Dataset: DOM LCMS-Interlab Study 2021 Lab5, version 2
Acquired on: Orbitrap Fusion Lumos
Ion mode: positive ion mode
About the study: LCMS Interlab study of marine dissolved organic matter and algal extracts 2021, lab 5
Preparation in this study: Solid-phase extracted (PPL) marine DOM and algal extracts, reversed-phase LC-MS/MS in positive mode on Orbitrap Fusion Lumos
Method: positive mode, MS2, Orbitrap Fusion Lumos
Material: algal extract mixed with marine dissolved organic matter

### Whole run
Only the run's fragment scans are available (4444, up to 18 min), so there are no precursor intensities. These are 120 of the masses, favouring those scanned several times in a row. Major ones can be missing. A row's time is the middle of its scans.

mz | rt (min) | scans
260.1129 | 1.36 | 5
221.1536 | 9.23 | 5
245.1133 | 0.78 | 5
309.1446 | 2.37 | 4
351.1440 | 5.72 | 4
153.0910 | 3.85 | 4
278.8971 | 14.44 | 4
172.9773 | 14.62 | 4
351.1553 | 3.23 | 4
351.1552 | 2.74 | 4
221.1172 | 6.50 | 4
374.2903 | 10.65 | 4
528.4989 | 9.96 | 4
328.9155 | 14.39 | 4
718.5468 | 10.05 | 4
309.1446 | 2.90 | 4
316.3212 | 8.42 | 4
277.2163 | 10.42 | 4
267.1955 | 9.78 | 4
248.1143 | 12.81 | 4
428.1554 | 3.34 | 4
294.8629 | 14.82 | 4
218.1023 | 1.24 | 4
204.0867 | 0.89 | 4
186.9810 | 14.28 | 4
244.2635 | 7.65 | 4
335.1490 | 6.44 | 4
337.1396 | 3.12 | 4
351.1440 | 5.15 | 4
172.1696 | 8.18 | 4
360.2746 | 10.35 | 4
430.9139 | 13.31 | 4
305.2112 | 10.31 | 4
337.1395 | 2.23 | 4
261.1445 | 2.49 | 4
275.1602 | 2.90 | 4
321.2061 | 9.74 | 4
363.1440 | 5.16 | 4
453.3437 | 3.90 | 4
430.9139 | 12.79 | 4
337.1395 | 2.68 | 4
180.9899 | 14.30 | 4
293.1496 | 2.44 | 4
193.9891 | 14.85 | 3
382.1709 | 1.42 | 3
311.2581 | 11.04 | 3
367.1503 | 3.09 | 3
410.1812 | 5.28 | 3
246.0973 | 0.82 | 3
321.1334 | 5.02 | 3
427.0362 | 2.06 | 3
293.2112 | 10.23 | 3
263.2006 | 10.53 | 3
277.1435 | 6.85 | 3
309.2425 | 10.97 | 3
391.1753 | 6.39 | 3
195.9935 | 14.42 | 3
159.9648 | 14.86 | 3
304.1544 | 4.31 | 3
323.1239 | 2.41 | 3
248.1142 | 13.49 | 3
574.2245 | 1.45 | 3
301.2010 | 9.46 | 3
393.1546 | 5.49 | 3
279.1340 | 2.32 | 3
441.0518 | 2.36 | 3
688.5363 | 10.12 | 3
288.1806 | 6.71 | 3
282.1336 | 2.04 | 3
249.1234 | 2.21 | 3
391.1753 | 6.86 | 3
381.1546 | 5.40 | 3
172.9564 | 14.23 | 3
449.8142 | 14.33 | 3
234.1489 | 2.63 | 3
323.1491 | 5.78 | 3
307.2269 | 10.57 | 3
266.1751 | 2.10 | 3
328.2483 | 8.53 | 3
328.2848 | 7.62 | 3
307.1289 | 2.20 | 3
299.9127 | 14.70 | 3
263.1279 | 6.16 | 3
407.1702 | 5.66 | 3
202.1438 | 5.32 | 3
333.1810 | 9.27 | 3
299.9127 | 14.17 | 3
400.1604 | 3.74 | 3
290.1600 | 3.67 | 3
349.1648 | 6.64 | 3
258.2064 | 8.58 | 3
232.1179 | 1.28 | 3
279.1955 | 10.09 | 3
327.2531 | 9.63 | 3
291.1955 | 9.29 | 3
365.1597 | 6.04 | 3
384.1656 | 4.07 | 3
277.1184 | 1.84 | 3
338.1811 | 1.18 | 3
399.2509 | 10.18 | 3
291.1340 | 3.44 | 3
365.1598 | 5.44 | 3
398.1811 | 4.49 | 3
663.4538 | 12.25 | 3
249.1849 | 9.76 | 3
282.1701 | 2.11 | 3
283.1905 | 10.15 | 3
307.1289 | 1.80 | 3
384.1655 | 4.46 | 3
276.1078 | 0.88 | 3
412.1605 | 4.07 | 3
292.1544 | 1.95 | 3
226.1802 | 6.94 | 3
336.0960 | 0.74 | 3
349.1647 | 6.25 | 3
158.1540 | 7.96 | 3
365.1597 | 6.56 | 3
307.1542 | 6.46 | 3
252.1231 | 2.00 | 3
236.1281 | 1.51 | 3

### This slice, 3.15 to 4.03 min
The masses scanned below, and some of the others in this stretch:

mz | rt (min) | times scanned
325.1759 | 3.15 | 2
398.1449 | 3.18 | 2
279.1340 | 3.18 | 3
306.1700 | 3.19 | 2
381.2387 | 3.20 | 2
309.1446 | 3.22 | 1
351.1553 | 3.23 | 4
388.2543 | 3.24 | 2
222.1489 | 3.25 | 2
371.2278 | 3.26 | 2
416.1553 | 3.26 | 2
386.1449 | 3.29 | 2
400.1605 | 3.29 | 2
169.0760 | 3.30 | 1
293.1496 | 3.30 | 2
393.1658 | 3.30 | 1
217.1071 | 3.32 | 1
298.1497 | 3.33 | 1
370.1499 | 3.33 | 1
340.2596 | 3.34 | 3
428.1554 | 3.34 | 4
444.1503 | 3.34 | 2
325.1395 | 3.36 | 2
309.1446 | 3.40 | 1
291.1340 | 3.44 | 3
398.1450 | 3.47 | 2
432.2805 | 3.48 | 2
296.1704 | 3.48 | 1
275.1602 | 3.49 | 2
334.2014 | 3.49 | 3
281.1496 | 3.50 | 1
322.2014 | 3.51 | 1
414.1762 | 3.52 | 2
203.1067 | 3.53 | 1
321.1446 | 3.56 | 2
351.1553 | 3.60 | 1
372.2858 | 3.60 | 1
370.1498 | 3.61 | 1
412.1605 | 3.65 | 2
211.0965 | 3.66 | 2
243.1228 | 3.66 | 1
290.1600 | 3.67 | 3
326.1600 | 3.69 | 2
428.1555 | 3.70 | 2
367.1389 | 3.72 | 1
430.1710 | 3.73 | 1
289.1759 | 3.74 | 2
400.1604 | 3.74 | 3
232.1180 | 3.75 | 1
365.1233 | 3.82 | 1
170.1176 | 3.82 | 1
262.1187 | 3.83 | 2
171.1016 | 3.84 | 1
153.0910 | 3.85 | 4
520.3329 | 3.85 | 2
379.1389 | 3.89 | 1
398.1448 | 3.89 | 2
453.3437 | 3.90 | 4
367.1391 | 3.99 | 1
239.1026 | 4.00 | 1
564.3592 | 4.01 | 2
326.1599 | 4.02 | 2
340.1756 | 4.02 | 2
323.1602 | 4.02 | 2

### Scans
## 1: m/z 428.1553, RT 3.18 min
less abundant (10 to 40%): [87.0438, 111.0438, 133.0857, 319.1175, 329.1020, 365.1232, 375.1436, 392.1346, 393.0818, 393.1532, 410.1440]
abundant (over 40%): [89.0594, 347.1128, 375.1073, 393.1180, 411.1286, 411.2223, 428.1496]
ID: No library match. Formula: undetermined. Mass differences fit NH3 to 411.1286, H2O to 410.1440, H2O + NH3 to 393.1180. Small ions: 133.0857 C6H13O3+, 111.0438 C6H7O2+, 89.0594 C4H9O2+, 87.0438 C4H7O2+. Often a marker: 133.0857 (polyethylene glycol unit), 89.0594 (polyethylene glycol unit); isomers are possible.

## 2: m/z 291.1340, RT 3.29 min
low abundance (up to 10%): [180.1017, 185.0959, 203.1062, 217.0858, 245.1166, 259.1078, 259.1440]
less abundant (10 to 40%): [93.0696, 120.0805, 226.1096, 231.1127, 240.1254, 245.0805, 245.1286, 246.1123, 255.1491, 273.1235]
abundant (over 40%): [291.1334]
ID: The ion is C15H19N2O4+. Class: Carboxylic acids and derivatives.
Peak formulas, by exact mass:
- 93.0696 C7H9+ loss of C8H10N2O4
- 120.0805 C8H10N+ loss of C7H9NO4
- 180.1017 C10H14NO2+ loss of C5H5NO2
- 185.0959 C13H13O+ loss of C2H6N2O3
- 203.1062 C13H15O2+ loss of C2H4N2O2
- 217.0858 C13H13O3+ loss of C2H6N2O
- 226.1096 C14H14N2O+•
- 231.1127 C13H15N2O2+ loss of C2H4O2
- 245.0805 C14H13O4+ loss of CH6N2
- 245.1286 C14H17N2O2+ loss of CH2O2
- 246.1123 C14H16NO3+ loss of CH3NO
- 259.1078 C14H15N2O3+ loss of CH4O
- 273.1235 C15H17N2O3+ loss of H2O
- 291.1334 C15H19N2O4+ (precursor)

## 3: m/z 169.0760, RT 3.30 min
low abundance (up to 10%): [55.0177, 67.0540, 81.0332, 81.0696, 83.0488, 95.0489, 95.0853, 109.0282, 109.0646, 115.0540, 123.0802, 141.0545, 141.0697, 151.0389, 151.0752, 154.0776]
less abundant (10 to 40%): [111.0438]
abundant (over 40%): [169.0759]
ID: Best ion formula, uncertain: C11H9N2+. The call may need more than this one scan.

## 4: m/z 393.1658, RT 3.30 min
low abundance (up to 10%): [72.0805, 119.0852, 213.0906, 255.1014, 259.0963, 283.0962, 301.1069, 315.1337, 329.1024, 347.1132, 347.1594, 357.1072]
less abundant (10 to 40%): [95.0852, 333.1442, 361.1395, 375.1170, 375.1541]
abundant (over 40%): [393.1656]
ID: Best ion formula, uncertain: C19H25N2O7+. A better scan would help confirm this.
Peak formulas, by exact mass:
- 72.0805 C4H10N+
- 95.0852 C7H11+
- 119.0852 C9H11+
- 213.0906 C14H13O2+ loss of C5H12N2O5
- 255.1014 C16H15O3+ loss of C3H10N2O4
- 259.0963 C15H15O4+ loss of C4H10N2O3
- 283.0962 C17H15O4+
- 301.1069 C17H17O5+ loss of C2H8N2O2
- 315.1337 C17H19N2O4+ loss of C2H6O3
- 333.1442 C17H21N2O5+ loss of C2H4O2
- 347.1594 C18H23N2O5+ loss of CH2O2
- 361.1395 C18H21N2O6+ loss of CH4O
- 375.1541 C19H23N2O6+ loss of H2O
- 393.1656 C19H25N2O7+ (precursor)

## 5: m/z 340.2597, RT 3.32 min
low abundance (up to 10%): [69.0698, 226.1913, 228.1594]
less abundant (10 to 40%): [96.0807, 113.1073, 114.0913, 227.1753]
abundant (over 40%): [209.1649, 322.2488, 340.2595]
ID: Likely O=C1CCCCCNC(=O)CCCCCNC(=O)CCCCCN1 (C18H33N3O3, [M+H]+).
Chance of each structure for C18H33N3O3 [M+H]+:
- O=C1CCCCCNC(=O)CCCCCNC(=O)CCCCCN1: 0.75
- something else: 0.25
Peak formulas, by exact mass:
- 69.0698 C5H9+
- 96.0807 C6H10N+
- 113.1073 C6H13N2+
- 114.0913 C6H12NO+
- 209.1649 C12H21N2O+ loss of C6H13NO2
- 226.1913 C12H24N3O+ loss of C6H10O2
- 227.1753 C12H23N2O2+ loss of C6H11NO
- 322.2488 C18H32N3O2+ loss of H2O
- 340.2595 C18H34N3O3+ (precursor)

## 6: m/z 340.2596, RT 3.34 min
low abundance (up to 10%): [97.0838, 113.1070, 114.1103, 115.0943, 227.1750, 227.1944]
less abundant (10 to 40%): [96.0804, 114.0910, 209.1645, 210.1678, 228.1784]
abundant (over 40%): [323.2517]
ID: The ion is C18H34N3O3+. A better scan would help confirm this. Much of the strong signal is not assigned to this ion.

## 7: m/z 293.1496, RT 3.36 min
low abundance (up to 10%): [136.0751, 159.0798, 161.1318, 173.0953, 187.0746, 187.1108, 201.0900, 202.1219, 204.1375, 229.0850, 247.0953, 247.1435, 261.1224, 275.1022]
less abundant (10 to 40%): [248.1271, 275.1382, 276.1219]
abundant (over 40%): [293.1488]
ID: C15H21N2O4+; most likely C15H20N2O4 as [M+H]+. No structure assigned.
Chance of each structure for C15H20N2O4 [M+H]+:
- Bripiodionen, CC(C)C1OC(=C2C(=O)C(CC(N)=O)N=C2O)C=CC1C: 0.06
- Epiderstatin, CC1CC(C)C(O)=NC1=CC(=O)CC1CC(=O)N=C(O)C1: 0.05
- something else: 0.89
Peak formulas, by exact mass:
- 136.0751 C8H10NO+ loss of C7H11NO3
- 159.0798 C11H11O+ loss of C4H10N2O3
- 161.1318 C12H17+ loss of C3H4N2O4
- 173.0953 C12H13O+ loss of C3H8N2O3
- 187.0746 C12H11O2+ loss of C3H10N2O2
- 187.1108 C13H15O+ loss of C2H6N2O3
- 201.0900 C13H13O2+ loss of C2H8N2O2
- 202.1219 C13H16NO+ loss of C2H5NO3
- 204.1375 C13H18NO+ loss of C2H3NO3
- 229.0850 C14H13O3+
- 247.0953 C14H15O4+ loss of CH6N2
- 247.1435 C14H19N2O2+ loss of CH2O2
- 248.1271 C14H18NO3+ loss of CH3NO
- 261.1224 C14H17N2O3+ loss of CH4O
- 275.1382 C15H19N2O3+ loss of H2O
- 276.1219 C15H18NO4+ loss of NH3
- 293.1488 C15H21N2O4+ (precursor)

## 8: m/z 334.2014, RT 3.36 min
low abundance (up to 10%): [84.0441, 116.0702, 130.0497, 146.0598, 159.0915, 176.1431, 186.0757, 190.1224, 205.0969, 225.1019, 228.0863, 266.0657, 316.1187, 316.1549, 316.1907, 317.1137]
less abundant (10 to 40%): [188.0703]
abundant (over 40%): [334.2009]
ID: C19H28NO4+; most likely C19H27NO4 as [M+H]+. No structure assigned.
Peak formulas, by exact mass:
- 84.0441 C4H6NO+
- 116.0702 C5H10NO2+
- 130.0497 C5H8NO3+
- 146.0598 C9H8NO+ loss of C10H20O3
- 176.1431 C12H18N+ loss of C7H10O4
- 186.0757 C8H12NO4+ loss of C11H16
- 188.0703 C11H10NO2+ loss of C8H18O2
- 190.1224 C12H16NO+ loss of C7H12O3
- 316.1907 C19H26NO3+ loss of H2O
- 334.2009 C19H28NO4+ (precursor)

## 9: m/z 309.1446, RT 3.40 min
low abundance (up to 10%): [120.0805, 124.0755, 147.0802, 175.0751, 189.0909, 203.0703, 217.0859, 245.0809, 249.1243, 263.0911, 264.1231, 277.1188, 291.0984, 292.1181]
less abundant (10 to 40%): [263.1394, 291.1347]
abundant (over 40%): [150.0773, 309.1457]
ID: The ion is C15H21N2O5+. A better scan would help confirm this.

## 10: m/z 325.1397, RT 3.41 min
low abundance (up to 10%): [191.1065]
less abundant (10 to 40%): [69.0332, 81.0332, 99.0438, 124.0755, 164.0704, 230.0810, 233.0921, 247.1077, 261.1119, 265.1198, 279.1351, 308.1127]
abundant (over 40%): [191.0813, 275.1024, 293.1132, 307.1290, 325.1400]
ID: The ion is C15H21N2O6+.
Peak formulas, by exact mass:
- 69.0332 C4H5O+
- 81.0332 C5H5O+
- 99.0438 C5H7O2+
- 124.0755 C7H10NO+
- 164.0704 C9H10NO2+ loss of C6H11NO4
- 191.0813 C10H11N2O2+ loss of C5H10O4
- 191.1065 C12H15O2+ loss of C3H6N2O4
- 230.0810 C13H12NO3+
- 233.0921 C12H13N2O3+ loss of C3H8O3
- 247.1077 C13H15N2O3+ loss of C2H6O3
- 275.1024 C14H15N2O4+
- 293.1132 C14H17N2O5+ loss of CH4O
- 307.1290 C15H19N2O5+ loss of H2O
- 308.1127 C15H18NO6+ loss of NH3
- 325.1400 C15H21N2O6+ (precursor)

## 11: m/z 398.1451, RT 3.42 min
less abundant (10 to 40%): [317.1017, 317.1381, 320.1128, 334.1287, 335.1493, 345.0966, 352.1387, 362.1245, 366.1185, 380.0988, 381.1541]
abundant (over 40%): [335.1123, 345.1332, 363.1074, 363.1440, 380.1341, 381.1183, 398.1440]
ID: Best ion formula, uncertain: C18H24NO9+.
Peak formulas, by exact mass:
- 317.1017 C17H17O6+
- 320.1128 C16H18NO6+ loss of C2H6O3
- 334.1287 C17H20NO6+ loss of CH2O2 + H2O
- 335.1123 C17H19O7+ loss of CH5NO2
- 345.0966 C18H17O7+ loss of 2 H2O + NH3
- 352.1387 C17H22NO7+ loss of CH2O2
- 363.1074 C18H19O8+ loss of H2O + NH3
- 366.1185 C17H20NO8+ loss of CH4O
- 380.1341 C18H22NO8+ loss of H2O
- 381.1183 C18H21O9+ loss of NH3
- 398.1440 C18H24NO9+ (precursor)

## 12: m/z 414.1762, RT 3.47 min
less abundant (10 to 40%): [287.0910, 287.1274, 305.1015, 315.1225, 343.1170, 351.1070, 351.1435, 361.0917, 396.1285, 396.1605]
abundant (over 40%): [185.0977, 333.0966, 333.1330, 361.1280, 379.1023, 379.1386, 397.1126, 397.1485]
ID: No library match. Formula: undetermined. Mass differences fit NH3 to 397.1485, H2O + NH3 to 379.1386.

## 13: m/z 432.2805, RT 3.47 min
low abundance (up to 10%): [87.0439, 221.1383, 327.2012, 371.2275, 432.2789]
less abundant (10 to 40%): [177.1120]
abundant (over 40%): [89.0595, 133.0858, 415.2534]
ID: Likely Nonaethylene glycol, OCCOCCOCCOCCOCCOCCOCCOCCOCCO (C18H38O10, [M+NH4]+). Class: Organooxygen compounds.
Chance of each structure for C18H38O10 [M+NH4]+:
- Nonaethylene glycol, OCCOCCOCCOCCOCCOCCOCCOCCOCCO: 0.88
- something else: 0.12
Peak formulas, by exact mass:
- 87.0439 C4H7O2+
- 89.0595 C4H9O2+ (*CCOCCO)
- 133.0858 C6H13O3+ (*CCOCCOCCO)
- 177.1120 C8H17O4+ (*CCOCCOCCOCCO)
- 221.1383 C10H21O5+ (*CCOCCOCCOCCOCCO)
- 371.2275 C16H35O9+ (*OCCOCCOCCOCCOCCOCCOCCOCCO)
- 415.2534 C18H39O10+ loss of NH3
- 432.2789 C18H42NO10+ (precursor)

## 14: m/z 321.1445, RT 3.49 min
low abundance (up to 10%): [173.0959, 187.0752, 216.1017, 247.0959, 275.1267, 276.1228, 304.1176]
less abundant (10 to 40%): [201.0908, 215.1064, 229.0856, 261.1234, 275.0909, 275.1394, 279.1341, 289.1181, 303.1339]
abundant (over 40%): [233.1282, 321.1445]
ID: The ion is C16H21N2O5+.
Peak formulas, by exact mass:
- 173.0959 C12H13O+ loss of C4H8N2O4
- 187.0752 C12H11O2+ loss of C4H10N2O3
- 201.0908 C13H13O2+ loss of C3H8N2O3
- 215.1064 C14H15O2+ loss of C2H6N2O3
- 216.1017 C13H14NO2+ loss of C3H7NO3
- 229.0856 C14H13O3+ loss of C2H8N2O2
- 233.1282 C13H17N2O2+ loss of C3H4O3
- 247.0959 C14H15O4+ loss of C2H6N2O
- 261.1234 C14H17N2O3+ loss of C2H4O2
- 275.0909 C15H15O5+ loss of CH6N2
- 275.1394 C15H19N2O3+ loss of CH2O2
- 276.1228 C15H18NO4+ loss of CH3NO
- 279.1341 C14H19N2O4+ loss of C2H2O
- 289.1181 C15H17N2O4+ loss of CH4O
- 303.1339 C16H19N2O4+ loss of H2O
- 304.1176 C16H18NO5+ loss of NH3
- 321.1445 C16H21N2O5+ (precursor)

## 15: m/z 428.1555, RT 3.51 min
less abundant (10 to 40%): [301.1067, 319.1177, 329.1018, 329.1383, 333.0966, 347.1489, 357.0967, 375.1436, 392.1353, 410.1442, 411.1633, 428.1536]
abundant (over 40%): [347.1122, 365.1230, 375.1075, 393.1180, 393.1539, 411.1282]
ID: The ion is C19H26NO10+.
Peak formulas, by exact mass:
- 301.1067 C17H17O5+
- 319.1177 C17H19O6+ loss of C2H7NO4
- 329.1018 C18H17O6+
- 333.0966 C17H17O7+
- 347.1122 C18H19O7+
- 357.0967 C19H17O7+
- 365.1230 C18H21O8+ loss of CH5NO2
- 375.1075 C19H19O8+ loss of 2 H2O + NH3
- 393.1180 C19H21O9+ loss of H2O + NH3
- 410.1442 C19H24NO9+ loss of H2O
- 411.1282 C19H23O10+ loss of NH3
- 428.1536 C19H26NO10+ (precursor)

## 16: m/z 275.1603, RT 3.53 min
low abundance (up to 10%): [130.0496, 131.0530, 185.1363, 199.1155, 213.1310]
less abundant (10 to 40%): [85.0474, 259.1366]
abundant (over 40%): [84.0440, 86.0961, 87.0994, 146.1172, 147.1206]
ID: C12H23N2O5+; most likely C12H22N2O5 as [M+H]+. No structure assigned.
Peak formulas, by exact mass:
- 84.0440 C4H6NO+ loss of C8H17NO4
- 86.0961 C5H12N+ loss of C7H11NO5
- 130.0496 C5H8NO3+ loss of C7H15NO2
- 146.1172 C7H16NO2+ loss of C5H7NO3

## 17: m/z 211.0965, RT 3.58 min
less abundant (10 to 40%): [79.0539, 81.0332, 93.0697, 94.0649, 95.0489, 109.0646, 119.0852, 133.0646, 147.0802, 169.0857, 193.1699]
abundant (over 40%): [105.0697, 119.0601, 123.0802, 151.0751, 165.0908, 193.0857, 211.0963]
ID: The ion is C11H15O4+.
Peak formulas, by exact mass:
- 79.0539 C6H7+ loss of C5H8O4
- 81.0332 C5H5O+ loss of C6H10O3
- 93.0697 C7H9+ loss of C4H6O4
- 95.0489 C6H7O+ loss of C5H8O3
- 105.0697 C8H9+ loss of C3H6O4
- 109.0646 C7H9O+ loss of C4H6O3
- 119.0852 C9H11+ loss of C2H4O4
- 123.0802 C8H11O+ loss of C3H4O3
- 133.0646 C9H9O+ loss of C2H6O3
- 147.0802 C10H11O+ loss of CH2O2 + H2O
- 151.0751 C9H11O2+ loss of C2H4O2
- 165.0908 C10H13O2+ loss of CH2O2
- 169.0857 C9H13O3+ loss of C2H2O
- 193.0857 C11H13O3+ loss of H2O
- 211.0963 C11H15O4+ (precursor)

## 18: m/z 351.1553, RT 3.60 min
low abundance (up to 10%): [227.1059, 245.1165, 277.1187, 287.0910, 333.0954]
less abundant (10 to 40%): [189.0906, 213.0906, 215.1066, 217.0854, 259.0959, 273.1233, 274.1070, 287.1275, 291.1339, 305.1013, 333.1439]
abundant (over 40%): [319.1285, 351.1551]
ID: Best ion formula, uncertain: C17H23N2O6+.
Peak formulas, by exact mass:
- 189.0906 C12H13O2+ loss of C5H10N2O4
- 213.0906 C14H13O2+ loss of C3H10N2O4
- 215.1066 C14H15O2+ loss of C3H8N2O4
- 217.0854 C13H13O3+ loss of C4H10N2O3
- 227.1059 C15H15O2+ loss of C2H8N2O4
- 245.1165 C15H17O3+ loss of C2H6N2O3
- 259.0959 C15H15O4+ loss of C2H8N2O2
- 273.1233 C15H17N2O3+ loss of C2H6O3
- 274.1070 C15H16NO4+ loss of C2H7NO2
- 277.1187 C14H17N2O4+ loss of C3H6O2
- 287.0910 C16H15O5+
- 291.1339 C15H19N2O4+ loss of C2H4O2
- 305.1013 C16H17O6+ loss of CH6N2
- 319.1285 C16H19N2O5+ loss of CH4O
- 333.1439 C17H21N2O5+ loss of H2O
- 351.1551 C17H23N2O6+ (precursor)

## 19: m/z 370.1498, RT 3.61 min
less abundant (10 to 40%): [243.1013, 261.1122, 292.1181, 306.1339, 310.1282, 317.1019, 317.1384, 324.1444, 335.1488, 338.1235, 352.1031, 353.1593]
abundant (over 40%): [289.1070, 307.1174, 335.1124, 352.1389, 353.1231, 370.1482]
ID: The ion is C17H24NO8+.
Peak formulas, by exact mass:
- 243.1013 C15H15O3+
- 261.1122 C15H17O4+ loss of C2H7NO4
- 289.1070 C16H17O5+
- 292.1181 C15H18NO5+ loss of C2H6O3
- 306.1339 C16H20NO5+ loss of CH2O2 + H2O
- 307.1174 C16H19O6+ loss of CH5NO2
- 310.1282 C15H20NO6+ loss of C2H4O2
- 317.1019 C17H17O6+ loss of 2 H2O + NH3
- 324.1444 C16H22NO6+ loss of CH2O2
- 335.1124 C17H19O7+ loss of H2O + NH3
- 338.1235 C16H20NO7+ loss of CH4O
- 352.1389 C17H22NO7+ loss of H2O
- 353.1231 C17H21O8+ loss of NH3
- 370.1482 C17H24NO8+ (precursor)

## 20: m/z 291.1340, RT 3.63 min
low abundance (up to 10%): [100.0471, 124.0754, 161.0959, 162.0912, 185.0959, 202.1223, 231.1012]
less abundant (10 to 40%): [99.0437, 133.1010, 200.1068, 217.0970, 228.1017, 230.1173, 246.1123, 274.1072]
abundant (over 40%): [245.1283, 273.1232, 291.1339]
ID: The ion is C15H19N2O4+.
Peak formulas, by exact mass:
- 99.0437 C5H7O2+ loss of C10H12N2O2
- 124.0754 C7H10NO+ loss of C8H9NO3
- 133.1010 C10H13+ loss of C5H6N2O4
- 161.0959 C11H13O+ loss of C4H6N2O3
- 162.0912 C10H12NO+ loss of C5H7NO3
- 185.0959 C13H13O+ loss of C2H6N2O3
- 200.1068 C13H14NO+ loss of C2H5NO3
- 202.1223 C13H16NO+ loss of C2H3NO3
- 217.0970 C12H13N2O2+ loss of C3H6O2
- 228.1017 C14H14NO2+ loss of CH5NO2
- 230.1173 C14H16NO2+ loss of CH3NO2
- 231.1012 C14H15O3+ loss of CH4N2O
- 245.1283 C14H17N2O2+ loss of CH2O2
- 246.1123 C14H16NO3+ loss of CH3NO
- 273.1232 C15H17N2O3+ loss of H2O
- 274.1072 C15H16NO4+ loss of NH3
- 291.1339 C15H19N2O4+ (precursor)

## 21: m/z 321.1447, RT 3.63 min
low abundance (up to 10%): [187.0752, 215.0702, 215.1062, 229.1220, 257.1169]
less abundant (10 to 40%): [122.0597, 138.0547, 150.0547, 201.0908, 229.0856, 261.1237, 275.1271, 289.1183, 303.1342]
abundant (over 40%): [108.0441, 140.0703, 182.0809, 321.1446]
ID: The ion is C16H21N2O5+.
Peak formulas, by exact mass:
- 108.0441 C6H6NO+
- 122.0597 C7H8NO+ loss of C9H13NO4
- 138.0547 C7H8NO2+ loss of C9H13NO3
- 140.0703 C7H10NO2+ loss of C9H11NO3
- 150.0547 C8H8NO2+ loss of C8H13NO3
- 182.0809 C9H12NO3+ loss of C7H9NO2
- 187.0752 C12H11O2+ loss of C4H10N2O3
- 201.0908 C13H13O2+ loss of C3H8N2O3
- 215.0702 C13H11O3+ loss of C3H10N2O2
- 215.1062 C14H15O2+ loss of C2H6N2O3
- 229.0856 C14H13O3+ loss of C2H8N2O2
- 229.1220 C15H17O2+ loss of CH4N2O3
- 261.1237 C14H17N2O3+ loss of C2H4O2
- 289.1183 C15H17N2O4+ loss of CH4O
- 303.1342 C16H19N2O4+ loss of H2O
- 321.1446 C16H21N2O5+ (precursor)

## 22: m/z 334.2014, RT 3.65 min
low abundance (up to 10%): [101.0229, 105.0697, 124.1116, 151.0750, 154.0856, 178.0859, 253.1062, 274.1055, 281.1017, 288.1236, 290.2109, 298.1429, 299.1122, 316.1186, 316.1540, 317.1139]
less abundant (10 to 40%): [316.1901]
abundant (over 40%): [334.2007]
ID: The ion is C19H28NO4+.
Chance of each structure for C19H27NO4 [M+H]+:
- Drotebanol, COc1ccc2c(c1OC)C13CCN(C)C(C2)C1(O)CCC(O)C3: 0.24
- something else: 0.76
Peak formulas, by exact mass:
- 101.0229 C4H5O3+
- 105.0697 C8H9+
- 124.1116 C8H14N+
- 151.0750 C9H11O2+ loss of C10H17NO2
- 154.0856 C8H12NO2+ loss of C11H16O2
- 178.0859 C10H12NO2+ loss of C9H16O2
- 290.2109 C18H28NO2+ loss of CO2
- 316.1901 C19H26NO3+ loss of H2O
- 334.2007 C19H28NO4+ (precursor)

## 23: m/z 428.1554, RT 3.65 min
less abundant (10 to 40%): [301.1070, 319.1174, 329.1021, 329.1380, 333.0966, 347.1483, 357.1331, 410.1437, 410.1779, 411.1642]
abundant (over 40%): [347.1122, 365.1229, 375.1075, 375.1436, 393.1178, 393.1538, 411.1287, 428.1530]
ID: The ion is C19H26NO10+.
Peak formulas, by exact mass:
- 301.1070 C17H17O5+
- 319.1174 C17H19O6+ loss of C2H7NO4
- 329.1021 C18H17O6+
- 333.0966 C17H17O7+
- 347.1122 C18H19O7+
- 365.1229 C18H21O8+ loss of CH5NO2
- 375.1075 C19H19O8+ loss of 2 H2O + NH3
- 393.1178 C19H21O9+ loss of H2O + NH3
- 410.1437 C19H24NO9+ loss of H2O
- 411.1287 C19H23O10+ loss of NH3
- 428.1530 C19H26NO10+ (precursor)

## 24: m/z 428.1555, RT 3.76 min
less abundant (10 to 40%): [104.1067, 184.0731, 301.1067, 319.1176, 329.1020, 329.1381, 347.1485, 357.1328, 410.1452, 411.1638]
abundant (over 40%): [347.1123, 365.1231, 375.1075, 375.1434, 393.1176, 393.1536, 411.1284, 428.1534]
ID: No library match. Formula: undetermined. Mass differences fit NH3 to 411.1284, H2O to 410.1452, H2O + NH3 to 393.1176. Small ions: 104.1067 C5H14NO+. Often a marker: 104.1067 (choline); isomers are possible.

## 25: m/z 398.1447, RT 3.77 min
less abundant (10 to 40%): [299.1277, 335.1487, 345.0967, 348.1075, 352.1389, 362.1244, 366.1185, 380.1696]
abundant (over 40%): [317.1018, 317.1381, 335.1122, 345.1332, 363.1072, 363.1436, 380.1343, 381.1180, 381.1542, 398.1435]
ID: Best ion formula, uncertain: C18H24NO9+.
Peak formulas, by exact mass:
- 317.1018 C17H17O6+
- 335.1122 C17H19O7+ loss of CH5NO2
- 345.0967 C18H17O7+ loss of 2 H2O + NH3
- 348.1075 C17H18NO7+
- 352.1389 C17H22NO7+ loss of CH2O2
- 363.1072 C18H19O8+ loss of H2O + NH3
- 366.1185 C17H20NO8+ loss of CH4O
- 381.1180 C18H21O9+ loss of NH3
- 398.1435 C18H24NO9+ (precursor)

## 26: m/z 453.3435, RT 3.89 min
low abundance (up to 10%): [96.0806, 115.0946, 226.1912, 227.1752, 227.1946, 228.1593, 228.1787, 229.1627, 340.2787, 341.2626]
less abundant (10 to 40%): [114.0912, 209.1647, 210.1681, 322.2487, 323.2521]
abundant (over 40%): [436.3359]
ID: Best ion formula, uncertain: C24H45N4O4+. Much of the strong signal is not assigned to this ion.

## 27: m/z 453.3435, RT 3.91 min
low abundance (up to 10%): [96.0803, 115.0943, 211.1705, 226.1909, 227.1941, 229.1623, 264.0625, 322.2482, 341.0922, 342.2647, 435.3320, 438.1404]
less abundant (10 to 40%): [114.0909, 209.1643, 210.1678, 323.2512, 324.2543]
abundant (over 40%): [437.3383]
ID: The ion is C24H45N4O4+. A better scan would help confirm this. Much of the strong signal is not assigned to this ion.

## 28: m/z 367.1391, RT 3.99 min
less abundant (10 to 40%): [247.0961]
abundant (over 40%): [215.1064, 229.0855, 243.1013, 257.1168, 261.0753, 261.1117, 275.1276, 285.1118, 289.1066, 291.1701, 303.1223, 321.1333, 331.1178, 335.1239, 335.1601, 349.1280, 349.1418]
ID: C18H23O8+; most likely C18H22O8 as [M+H]+. No structure assigned.
Chance of each structure for C18H22O8 [M+H]+:
- CC(O)C1OC(=O)CC2=C1C(O)C1OC(=O)C3(C)C(O)C4OC4C2(C)C13: 0.07
- CC(O)c1oc(=O)cc2c1CC1OC(=O)C3(C)C(O)C(O)C(O)C2(C)C13 (in silico): 0.03
- something else: 0.90
Peak formulas, by exact mass:
- 215.1064 C14H15O2+ loss of C4H8O6
- 229.0855 C14H13O3+ loss of C4H10O5
- 243.1013 C15H15O3+ loss of C3H8O5
- 247.0961 C14H15O4+ loss of C4H8O4
- 257.1168 C16H17O3+ loss of C2H6O5
- 261.0753 C14H13O5+ loss of C4H10O3
- 261.1117 C15H17O4+ loss of C3H6O4
- 275.1276 C16H19O4+ loss of C2H4O4
- 285.1118 C17H17O4+
- 289.1066 C16H17O5+ loss of C2H6O3
- 303.1223 C17H19O5+ loss of CH2O2 + H2O
- 321.1333 C17H21O6+ loss of CH2O2
- 331.1178 C18H19O6+ loss of 2 H2O
- 349.1280 C18H21O7+ loss of H2O

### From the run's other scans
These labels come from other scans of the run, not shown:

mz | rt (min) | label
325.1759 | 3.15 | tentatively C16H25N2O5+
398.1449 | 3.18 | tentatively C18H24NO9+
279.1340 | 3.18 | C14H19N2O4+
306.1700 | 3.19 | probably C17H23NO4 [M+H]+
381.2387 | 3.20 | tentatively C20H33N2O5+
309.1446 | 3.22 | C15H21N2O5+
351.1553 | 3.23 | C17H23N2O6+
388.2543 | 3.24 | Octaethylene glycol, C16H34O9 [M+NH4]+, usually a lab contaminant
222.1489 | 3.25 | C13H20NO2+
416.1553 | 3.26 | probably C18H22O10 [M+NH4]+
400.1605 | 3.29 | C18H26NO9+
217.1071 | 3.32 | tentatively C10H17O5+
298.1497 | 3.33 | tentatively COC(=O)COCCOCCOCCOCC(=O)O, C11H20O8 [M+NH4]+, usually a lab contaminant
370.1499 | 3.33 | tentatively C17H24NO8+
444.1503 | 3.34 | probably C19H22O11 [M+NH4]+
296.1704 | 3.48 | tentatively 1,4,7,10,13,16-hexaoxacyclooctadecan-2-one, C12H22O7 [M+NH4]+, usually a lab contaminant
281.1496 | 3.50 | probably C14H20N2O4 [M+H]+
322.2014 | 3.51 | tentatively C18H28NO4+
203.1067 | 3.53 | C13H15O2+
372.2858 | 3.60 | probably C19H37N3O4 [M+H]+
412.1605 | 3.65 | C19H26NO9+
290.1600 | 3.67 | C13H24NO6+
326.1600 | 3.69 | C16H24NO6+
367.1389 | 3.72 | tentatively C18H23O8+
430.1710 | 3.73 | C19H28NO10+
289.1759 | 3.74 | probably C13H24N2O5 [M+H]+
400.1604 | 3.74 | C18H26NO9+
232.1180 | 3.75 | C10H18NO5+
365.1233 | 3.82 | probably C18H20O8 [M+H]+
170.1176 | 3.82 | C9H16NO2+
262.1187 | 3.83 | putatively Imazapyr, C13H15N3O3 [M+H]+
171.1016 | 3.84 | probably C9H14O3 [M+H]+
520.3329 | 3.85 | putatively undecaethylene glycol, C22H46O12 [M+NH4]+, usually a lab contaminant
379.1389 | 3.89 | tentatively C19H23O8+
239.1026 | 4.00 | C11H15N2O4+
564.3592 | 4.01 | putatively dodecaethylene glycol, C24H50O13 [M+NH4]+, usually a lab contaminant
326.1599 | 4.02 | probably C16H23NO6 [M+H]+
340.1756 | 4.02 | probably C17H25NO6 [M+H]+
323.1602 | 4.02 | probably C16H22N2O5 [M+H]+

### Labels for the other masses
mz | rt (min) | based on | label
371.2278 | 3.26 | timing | probably [M+H]+ of the molecule that gives 388.2543 (Octaethylene glycol), usually a lab contaminant
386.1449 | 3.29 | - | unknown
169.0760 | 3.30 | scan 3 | tentatively C11H9N2+
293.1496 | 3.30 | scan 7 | probably C15H20N2O4 [M+H]+
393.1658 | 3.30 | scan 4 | tentatively C19H25N2O7+
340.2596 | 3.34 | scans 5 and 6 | likely O=C1CCCCCNC(=O)CCCCCNC(=O)CCCCCN1, C18H33N3O3 [M+H]+, usually a lab contaminant
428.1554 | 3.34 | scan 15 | C19H26NO10+
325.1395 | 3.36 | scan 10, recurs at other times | C15H21N2O6+ (perhaps background, or a peak's tail)
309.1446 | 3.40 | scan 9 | probably C15H21N2O5+
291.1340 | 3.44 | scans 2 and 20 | C15H19N2O4+
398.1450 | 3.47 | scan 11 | tentatively C18H24NO9+
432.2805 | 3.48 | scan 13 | likely Nonaethylene glycol, C18H38O10 [M+NH4]+, usually a lab contaminant
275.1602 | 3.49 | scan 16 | probably C12H22N2O5 [M+H]+
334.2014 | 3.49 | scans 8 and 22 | probably C19H27NO4 [M+H]+
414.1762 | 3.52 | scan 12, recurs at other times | unknown (perhaps background, or a peak's tail)
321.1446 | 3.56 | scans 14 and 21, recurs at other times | C16H21N2O5+ (perhaps background, or a peak's tail)
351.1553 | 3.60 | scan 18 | tentatively C17H23N2O6+
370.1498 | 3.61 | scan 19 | C17H24NO8+
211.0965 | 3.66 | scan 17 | C11H15O4+
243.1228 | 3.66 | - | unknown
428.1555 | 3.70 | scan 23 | C19H26NO10+
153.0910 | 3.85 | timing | probably [M+H-H2O]+ of the molecule that gives 171.1016 (C9H14O3)
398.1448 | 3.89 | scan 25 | tentatively C18H24NO9+
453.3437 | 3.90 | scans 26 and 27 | tentatively C24H45N4O4+ (the spectrum may be mixed)
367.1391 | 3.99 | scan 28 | probably C18H22O8 [M+H]+

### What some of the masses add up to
- At 3.24 min, 2 masses probably come from one molecule, Octaethylene glycol (C16H34O9), usually a lab contaminant: 388.2543 [M+NH4]+ and 371.2278 [M+H]+.
- At 3.84 min, 2 masses probably come from one molecule, C9H14O3: 171.1016 [M+H]+ and 153.0910 [M+H-H2O]+.